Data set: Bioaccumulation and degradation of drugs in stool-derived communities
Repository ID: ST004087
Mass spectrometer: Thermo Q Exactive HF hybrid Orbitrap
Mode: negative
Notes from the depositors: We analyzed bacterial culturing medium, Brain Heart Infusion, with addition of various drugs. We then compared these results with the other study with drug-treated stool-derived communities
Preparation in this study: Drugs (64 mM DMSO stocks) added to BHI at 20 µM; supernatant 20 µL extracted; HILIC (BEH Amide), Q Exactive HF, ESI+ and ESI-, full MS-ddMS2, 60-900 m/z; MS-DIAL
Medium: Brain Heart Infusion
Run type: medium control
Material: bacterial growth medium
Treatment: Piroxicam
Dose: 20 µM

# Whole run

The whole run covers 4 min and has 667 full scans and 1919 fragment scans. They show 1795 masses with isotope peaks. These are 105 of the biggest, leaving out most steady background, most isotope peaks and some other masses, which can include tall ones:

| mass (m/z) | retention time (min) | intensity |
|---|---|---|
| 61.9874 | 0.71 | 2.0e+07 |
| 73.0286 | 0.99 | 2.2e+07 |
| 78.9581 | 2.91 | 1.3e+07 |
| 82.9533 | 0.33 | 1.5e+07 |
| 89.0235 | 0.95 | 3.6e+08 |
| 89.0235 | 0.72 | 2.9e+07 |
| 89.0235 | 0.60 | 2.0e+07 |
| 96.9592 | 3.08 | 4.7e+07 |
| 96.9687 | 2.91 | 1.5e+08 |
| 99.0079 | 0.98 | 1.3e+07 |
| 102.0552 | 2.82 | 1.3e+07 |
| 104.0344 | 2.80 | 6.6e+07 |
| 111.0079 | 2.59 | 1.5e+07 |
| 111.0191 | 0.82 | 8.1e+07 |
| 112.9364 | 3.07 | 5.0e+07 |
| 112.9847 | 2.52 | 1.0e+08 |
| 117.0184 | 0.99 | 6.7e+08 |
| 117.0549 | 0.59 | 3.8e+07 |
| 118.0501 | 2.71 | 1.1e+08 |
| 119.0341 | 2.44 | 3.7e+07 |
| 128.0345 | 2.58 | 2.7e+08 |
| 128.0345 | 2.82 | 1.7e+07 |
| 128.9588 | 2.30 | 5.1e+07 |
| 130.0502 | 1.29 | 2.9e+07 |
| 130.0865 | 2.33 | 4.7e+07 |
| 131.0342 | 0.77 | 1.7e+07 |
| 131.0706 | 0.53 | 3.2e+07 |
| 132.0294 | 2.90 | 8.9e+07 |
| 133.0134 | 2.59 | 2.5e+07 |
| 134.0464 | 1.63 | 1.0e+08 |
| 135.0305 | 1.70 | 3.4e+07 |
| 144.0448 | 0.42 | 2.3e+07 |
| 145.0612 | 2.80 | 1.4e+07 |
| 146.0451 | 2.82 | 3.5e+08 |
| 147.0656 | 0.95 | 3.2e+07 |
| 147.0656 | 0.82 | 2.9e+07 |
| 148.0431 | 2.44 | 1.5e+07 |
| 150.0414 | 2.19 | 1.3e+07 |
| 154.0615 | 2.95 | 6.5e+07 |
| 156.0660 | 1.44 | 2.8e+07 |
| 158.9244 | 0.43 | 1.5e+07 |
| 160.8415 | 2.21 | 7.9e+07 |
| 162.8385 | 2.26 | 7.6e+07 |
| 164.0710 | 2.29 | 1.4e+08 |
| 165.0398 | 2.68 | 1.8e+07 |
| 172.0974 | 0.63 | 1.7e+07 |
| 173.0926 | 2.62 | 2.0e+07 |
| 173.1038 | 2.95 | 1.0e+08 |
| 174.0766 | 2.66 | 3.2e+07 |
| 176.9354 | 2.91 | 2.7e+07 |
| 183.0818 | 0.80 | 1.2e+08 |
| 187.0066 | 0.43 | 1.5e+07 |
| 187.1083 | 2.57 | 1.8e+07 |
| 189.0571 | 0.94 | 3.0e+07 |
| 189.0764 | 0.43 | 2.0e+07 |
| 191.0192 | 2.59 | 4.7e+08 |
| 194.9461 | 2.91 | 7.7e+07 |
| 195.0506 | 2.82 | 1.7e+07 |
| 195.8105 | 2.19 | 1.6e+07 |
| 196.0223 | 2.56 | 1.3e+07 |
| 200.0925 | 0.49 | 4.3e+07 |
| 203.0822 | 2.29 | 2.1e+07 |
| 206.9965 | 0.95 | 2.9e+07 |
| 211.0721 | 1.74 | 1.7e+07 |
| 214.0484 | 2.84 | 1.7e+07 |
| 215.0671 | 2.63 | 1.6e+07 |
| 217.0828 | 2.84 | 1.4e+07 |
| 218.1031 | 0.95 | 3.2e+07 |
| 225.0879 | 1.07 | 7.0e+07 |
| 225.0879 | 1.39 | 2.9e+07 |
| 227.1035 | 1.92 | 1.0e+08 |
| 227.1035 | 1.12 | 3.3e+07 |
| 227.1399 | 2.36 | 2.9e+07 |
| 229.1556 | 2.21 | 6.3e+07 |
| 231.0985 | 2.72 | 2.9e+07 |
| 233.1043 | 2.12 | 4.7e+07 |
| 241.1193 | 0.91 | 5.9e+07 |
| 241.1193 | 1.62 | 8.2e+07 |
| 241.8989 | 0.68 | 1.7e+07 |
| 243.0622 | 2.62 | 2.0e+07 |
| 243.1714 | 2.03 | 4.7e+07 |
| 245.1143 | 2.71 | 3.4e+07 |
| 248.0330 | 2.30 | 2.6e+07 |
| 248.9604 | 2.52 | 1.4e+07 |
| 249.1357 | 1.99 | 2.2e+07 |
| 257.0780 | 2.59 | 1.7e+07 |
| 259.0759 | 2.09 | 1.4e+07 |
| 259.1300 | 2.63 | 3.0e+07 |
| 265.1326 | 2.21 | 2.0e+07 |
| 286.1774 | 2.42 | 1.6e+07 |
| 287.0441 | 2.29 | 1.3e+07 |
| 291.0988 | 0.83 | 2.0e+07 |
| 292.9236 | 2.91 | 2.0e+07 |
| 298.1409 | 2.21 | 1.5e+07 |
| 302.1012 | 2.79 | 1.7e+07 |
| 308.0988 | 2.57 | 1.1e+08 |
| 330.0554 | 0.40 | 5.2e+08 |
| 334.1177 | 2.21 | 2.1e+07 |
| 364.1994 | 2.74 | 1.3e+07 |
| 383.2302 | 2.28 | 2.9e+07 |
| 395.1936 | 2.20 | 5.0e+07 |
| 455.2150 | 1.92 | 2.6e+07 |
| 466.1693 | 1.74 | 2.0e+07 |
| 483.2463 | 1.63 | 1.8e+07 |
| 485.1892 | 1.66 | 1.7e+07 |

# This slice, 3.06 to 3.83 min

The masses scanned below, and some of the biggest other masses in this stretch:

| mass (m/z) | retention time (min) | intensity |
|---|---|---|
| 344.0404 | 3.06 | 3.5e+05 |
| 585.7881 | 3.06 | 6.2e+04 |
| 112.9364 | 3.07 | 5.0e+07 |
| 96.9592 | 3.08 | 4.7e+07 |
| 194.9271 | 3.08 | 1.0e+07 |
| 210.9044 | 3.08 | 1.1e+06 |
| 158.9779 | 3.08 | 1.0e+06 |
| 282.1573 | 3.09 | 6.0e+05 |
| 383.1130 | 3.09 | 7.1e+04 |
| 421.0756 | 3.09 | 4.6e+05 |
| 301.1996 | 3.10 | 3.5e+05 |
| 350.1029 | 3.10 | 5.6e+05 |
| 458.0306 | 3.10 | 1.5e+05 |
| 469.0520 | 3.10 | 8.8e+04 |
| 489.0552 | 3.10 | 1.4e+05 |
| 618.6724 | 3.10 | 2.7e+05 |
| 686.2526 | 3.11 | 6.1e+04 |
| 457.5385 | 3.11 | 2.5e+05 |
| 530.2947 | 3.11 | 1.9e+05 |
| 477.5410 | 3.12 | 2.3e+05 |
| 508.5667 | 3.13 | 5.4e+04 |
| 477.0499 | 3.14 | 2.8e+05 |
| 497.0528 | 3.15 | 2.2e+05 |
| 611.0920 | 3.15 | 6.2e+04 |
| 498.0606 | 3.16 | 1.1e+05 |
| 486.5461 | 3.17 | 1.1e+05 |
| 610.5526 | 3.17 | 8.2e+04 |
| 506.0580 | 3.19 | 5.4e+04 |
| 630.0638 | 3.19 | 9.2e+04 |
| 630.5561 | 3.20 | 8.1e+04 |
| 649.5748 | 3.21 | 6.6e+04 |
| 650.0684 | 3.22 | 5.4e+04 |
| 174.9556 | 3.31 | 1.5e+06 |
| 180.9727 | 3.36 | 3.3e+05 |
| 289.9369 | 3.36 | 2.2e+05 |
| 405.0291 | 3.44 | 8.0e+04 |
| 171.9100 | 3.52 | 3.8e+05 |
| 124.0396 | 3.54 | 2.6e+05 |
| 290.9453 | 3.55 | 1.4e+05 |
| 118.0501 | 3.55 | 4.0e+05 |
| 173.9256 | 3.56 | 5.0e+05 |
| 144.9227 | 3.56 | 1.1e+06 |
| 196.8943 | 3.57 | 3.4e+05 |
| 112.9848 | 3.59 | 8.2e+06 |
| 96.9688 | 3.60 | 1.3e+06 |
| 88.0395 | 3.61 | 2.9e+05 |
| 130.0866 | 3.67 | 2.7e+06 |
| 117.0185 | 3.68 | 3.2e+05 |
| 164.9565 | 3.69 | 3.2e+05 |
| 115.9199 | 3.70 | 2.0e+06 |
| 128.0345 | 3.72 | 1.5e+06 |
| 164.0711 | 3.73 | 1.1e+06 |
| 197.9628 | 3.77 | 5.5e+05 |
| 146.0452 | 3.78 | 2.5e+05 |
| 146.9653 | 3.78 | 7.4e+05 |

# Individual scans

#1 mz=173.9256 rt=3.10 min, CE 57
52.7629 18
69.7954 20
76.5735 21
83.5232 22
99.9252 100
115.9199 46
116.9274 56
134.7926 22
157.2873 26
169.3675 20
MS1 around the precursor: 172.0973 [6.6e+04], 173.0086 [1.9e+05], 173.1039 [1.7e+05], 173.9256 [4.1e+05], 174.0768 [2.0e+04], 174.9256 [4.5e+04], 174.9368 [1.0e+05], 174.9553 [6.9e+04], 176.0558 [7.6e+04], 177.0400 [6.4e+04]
Reads as metal adduct ion. Estimated probability 0.86.

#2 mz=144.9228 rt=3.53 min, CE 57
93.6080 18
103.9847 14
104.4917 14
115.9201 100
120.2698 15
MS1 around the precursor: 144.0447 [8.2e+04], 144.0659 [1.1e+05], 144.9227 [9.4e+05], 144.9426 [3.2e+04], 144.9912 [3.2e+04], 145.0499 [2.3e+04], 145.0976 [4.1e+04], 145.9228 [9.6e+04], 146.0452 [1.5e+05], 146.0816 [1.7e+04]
Probably not a sample metabolite as such: iron adduct ion, FeC2HO4-. A better scan would help confirm this. Estimated probability 0.91.

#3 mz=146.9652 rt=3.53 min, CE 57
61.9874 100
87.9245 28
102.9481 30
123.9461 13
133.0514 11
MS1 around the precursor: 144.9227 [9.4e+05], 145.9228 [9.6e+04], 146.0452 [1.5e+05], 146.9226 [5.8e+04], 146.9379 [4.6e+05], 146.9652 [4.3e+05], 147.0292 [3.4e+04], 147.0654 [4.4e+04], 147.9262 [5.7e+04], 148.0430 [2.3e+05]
Reads as inorganic or metal-containing ion. Estimated probability 0.65. The spectrum may be mixed.

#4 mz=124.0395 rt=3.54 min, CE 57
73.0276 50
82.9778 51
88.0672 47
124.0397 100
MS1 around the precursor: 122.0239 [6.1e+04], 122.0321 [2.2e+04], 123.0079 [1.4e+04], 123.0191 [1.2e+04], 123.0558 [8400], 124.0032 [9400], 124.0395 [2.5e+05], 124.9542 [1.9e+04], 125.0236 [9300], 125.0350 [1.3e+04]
Tentative composition C6H6NO2-. Some main peaks are unassigned, so the spectrum may be mixed.

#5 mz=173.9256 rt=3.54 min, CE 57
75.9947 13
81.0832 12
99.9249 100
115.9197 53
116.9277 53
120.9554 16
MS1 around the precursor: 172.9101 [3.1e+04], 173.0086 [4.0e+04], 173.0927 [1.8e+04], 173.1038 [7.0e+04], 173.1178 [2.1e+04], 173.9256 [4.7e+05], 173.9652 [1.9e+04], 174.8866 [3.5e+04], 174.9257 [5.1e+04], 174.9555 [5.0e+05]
Reads as metal adduct ion. Estimated probability 0.86.

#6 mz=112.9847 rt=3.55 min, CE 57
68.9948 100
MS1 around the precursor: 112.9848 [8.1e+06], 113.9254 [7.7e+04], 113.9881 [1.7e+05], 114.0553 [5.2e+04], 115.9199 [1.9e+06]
Tentatively Trifluoroacetic acid, O=C(O)C(F)(F)F (C2HF3O2, [M-H]-). A better scan would help confirm this. Estimated probability 0.55.
Possible structures for C2HF3O2 [M-H]- (probability):
  55% Trifluoroacetic acid, O=C(O)C(F)(F)F
  45% not listed
Peaks:
  68.9948 = CF3-

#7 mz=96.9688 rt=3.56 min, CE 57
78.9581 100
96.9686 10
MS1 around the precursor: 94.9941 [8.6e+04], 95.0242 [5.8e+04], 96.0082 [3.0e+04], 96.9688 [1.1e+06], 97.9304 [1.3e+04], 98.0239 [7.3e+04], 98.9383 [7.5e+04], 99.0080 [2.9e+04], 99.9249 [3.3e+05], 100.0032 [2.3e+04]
Tentative composition CH2ClO3-. A better scan would help confirm this. Estimated probability 0.79.
Peaks:
  96.9686 = CH2ClO3- precursor
  78.9581 = CClO2-

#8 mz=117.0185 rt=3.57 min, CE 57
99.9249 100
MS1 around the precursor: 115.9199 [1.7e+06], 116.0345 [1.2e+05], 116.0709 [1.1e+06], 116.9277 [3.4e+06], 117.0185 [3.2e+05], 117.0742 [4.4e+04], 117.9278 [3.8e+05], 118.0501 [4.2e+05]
Ion formula C4H5O4-; adduct and structure open. The spectrum may be mixed.

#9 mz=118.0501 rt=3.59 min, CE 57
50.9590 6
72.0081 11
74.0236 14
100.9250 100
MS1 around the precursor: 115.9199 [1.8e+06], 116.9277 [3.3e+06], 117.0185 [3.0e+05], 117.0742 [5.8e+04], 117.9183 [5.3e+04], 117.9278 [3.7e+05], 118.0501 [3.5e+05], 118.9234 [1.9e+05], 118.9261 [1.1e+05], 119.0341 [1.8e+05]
Ion formula C4H8NO3-; adduct and structure open. A better scan would help confirm this. The spectrum may be mixed.

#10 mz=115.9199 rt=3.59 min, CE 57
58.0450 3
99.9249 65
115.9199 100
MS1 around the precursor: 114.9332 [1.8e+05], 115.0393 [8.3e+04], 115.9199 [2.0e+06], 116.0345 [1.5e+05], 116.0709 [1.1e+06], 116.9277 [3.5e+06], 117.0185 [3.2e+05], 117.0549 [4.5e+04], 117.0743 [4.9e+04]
Reads as inorganic or metal-containing ion. A better scan would help confirm this. Estimated probability 0.78.

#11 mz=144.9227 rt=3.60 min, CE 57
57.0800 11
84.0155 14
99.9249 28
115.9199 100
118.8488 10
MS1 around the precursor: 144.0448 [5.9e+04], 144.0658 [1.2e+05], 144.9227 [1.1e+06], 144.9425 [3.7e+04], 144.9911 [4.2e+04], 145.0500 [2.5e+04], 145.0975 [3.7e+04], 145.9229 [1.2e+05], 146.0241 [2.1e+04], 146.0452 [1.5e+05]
Reads as inorganic or metal-containing ion. Estimated probability 0.65.

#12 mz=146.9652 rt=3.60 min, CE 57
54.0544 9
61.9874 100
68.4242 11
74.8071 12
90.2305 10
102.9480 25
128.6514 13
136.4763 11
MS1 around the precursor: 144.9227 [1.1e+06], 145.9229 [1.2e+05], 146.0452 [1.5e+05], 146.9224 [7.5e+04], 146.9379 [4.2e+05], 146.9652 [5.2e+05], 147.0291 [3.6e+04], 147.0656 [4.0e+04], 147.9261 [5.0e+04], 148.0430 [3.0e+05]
Reads as inorganic or metal-containing ion. A better scan would help confirm this. Estimated probability 0.78. The spectrum may be mixed.

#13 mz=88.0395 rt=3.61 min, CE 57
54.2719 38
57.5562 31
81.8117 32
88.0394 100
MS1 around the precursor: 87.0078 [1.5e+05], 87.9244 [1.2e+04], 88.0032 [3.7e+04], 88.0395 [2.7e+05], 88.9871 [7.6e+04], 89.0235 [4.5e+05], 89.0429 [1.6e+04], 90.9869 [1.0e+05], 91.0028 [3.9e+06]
Tentative composition C3H6NO2-. Possibly formed in the source. Some main peaks are unassigned, so the spectrum may be mixed.

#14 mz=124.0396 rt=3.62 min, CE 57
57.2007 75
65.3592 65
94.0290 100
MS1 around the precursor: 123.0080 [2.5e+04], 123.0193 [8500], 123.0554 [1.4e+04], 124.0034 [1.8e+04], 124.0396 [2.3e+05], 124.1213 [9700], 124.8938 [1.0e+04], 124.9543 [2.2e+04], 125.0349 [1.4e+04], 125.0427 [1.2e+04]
Ion formula C6H6NO2-; adduct and structure open. A better scan would help confirm this. Some main peaks are unassigned, so the spectrum may be mixed.

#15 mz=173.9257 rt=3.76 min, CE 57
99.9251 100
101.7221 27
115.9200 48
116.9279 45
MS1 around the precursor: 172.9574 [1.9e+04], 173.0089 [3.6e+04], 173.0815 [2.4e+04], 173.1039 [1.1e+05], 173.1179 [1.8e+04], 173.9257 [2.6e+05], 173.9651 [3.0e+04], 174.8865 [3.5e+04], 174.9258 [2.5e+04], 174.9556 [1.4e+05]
Reads as metal adduct ion. Estimated probability 0.86.

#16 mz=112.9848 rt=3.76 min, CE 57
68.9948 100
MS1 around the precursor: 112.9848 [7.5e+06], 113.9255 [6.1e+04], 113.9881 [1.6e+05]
Likely Trifluoroacetic acid, O=C(O)C(F)(F)F (C2HF3O2, [M-H]-). A better scan would help confirm this. Estimated probability 0.77.
Possible structures for C2HF3O2 [M-H]- (probability):
  77% Trifluoroacetic acid, O=C(O)C(F)(F)F
  23% not listed
Peaks:
  68.9948 = CF3-

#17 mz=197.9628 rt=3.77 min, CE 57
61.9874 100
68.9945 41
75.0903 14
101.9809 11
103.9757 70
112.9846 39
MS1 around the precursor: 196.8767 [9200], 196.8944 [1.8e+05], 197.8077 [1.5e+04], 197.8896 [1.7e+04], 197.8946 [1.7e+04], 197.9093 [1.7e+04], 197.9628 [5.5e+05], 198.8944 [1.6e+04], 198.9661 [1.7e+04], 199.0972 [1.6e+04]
Probably not a sample metabolite as such: salt cluster ion, C2NO5F3Na-. Estimated probability 0.97.

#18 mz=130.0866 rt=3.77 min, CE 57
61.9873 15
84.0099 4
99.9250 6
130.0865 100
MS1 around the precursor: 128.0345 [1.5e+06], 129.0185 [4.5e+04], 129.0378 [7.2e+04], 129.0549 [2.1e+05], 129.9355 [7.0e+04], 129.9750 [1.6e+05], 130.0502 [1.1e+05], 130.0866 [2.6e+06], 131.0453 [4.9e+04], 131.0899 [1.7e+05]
Tentative composition C6H12NO2-. A better scan would help confirm this.

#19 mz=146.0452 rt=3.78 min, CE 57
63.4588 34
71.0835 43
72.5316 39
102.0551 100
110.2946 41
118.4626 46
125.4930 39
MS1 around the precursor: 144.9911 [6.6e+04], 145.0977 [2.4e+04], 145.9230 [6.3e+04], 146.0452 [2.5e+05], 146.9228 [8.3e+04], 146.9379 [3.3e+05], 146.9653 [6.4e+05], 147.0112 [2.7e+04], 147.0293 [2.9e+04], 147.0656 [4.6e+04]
Ion formula C5H8NO4-; adduct and structure open. A better scan would help confirm this. Some main peaks are unassigned, so the spectrum may be mixed.

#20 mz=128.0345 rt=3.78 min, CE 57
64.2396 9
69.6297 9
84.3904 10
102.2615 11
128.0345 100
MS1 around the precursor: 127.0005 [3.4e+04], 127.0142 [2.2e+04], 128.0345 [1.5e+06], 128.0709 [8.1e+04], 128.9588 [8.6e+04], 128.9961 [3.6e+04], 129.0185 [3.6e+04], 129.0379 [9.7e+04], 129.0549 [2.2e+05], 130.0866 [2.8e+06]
Tentative composition C5H6NO3-. A better scan would help confirm this.

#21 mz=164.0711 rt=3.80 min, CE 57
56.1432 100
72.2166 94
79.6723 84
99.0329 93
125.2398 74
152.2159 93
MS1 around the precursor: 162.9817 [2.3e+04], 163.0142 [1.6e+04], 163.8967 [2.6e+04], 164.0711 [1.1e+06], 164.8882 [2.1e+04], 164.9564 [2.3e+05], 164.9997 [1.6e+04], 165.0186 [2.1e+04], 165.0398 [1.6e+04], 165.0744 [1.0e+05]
Ion formula C9H10NO2-; adduct and structure open. A better scan would help confirm this. Some main peaks are unassigned, so the spectrum may be mixed.

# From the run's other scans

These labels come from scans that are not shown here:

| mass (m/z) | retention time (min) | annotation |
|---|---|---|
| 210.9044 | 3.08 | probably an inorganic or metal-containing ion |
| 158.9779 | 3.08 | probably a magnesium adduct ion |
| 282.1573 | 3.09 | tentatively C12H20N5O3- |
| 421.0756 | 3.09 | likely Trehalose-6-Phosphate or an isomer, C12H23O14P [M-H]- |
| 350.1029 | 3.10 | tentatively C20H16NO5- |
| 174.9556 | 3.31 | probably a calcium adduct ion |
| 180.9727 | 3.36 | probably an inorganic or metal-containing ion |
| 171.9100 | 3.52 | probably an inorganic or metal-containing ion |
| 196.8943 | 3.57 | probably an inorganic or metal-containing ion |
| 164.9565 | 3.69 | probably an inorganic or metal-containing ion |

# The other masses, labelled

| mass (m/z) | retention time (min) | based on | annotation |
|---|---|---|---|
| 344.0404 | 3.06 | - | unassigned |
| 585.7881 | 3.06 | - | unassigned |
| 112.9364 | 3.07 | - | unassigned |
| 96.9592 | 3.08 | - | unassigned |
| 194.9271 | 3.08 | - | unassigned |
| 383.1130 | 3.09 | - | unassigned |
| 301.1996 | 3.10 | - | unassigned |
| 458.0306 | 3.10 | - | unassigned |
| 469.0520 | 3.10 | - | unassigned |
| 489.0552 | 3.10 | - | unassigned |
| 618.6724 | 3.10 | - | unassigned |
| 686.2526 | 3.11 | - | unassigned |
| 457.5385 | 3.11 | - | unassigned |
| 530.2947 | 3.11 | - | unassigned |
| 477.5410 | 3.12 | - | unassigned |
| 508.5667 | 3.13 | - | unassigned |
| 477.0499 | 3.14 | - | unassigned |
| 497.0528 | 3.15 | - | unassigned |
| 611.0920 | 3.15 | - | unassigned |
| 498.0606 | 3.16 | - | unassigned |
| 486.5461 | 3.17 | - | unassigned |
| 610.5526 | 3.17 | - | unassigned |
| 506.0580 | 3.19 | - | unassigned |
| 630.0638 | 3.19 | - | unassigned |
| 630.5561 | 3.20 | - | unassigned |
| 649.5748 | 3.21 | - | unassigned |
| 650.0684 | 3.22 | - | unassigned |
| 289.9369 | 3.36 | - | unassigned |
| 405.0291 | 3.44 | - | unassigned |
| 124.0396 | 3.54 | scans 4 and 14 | tentatively C6H6NO2- (the spectrum may be mixed) |
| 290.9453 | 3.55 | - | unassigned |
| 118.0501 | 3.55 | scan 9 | probably C4H8NO3- (the spectrum may be mixed) |
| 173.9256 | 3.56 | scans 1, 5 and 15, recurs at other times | probably a metal adduct ion (perhaps background, or a peak's tail) |
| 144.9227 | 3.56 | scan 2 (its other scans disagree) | probably an iron adduct ion |
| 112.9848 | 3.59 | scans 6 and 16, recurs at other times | likely Trifluoroacetic acid, C2HF3O2 [M-H]-, usually a lab contaminant (perhaps background, or a peak's tail) |
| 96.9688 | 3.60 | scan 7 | tentatively CH2ClO3- |
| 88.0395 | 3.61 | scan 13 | tentatively C3H6NO2- (the spectrum may be mixed) |
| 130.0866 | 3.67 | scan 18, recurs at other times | tentatively C6H12NO2- (perhaps background, or a peak's tail) |
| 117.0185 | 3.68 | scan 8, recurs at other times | probably C4H5O4- (the spectrum may be mixed) (perhaps background, or a peak's tail) |
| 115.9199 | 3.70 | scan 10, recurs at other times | probably an inorganic or metal-containing ion (perhaps background, or a peak's tail) |
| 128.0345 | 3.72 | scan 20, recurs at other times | tentatively C5H6NO3- (perhaps background, or a peak's tail) |
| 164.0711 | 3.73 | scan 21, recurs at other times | probably C9H10NO2- (the spectrum may be mixed) (perhaps background, or a peak's tail) |
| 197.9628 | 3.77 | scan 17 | probably a salt cluster ion |
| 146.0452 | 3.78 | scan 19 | probably C5H8NO4- (the spectrum may be mixed) |
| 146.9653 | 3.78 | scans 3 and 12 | probably an inorganic or metal-containing ion |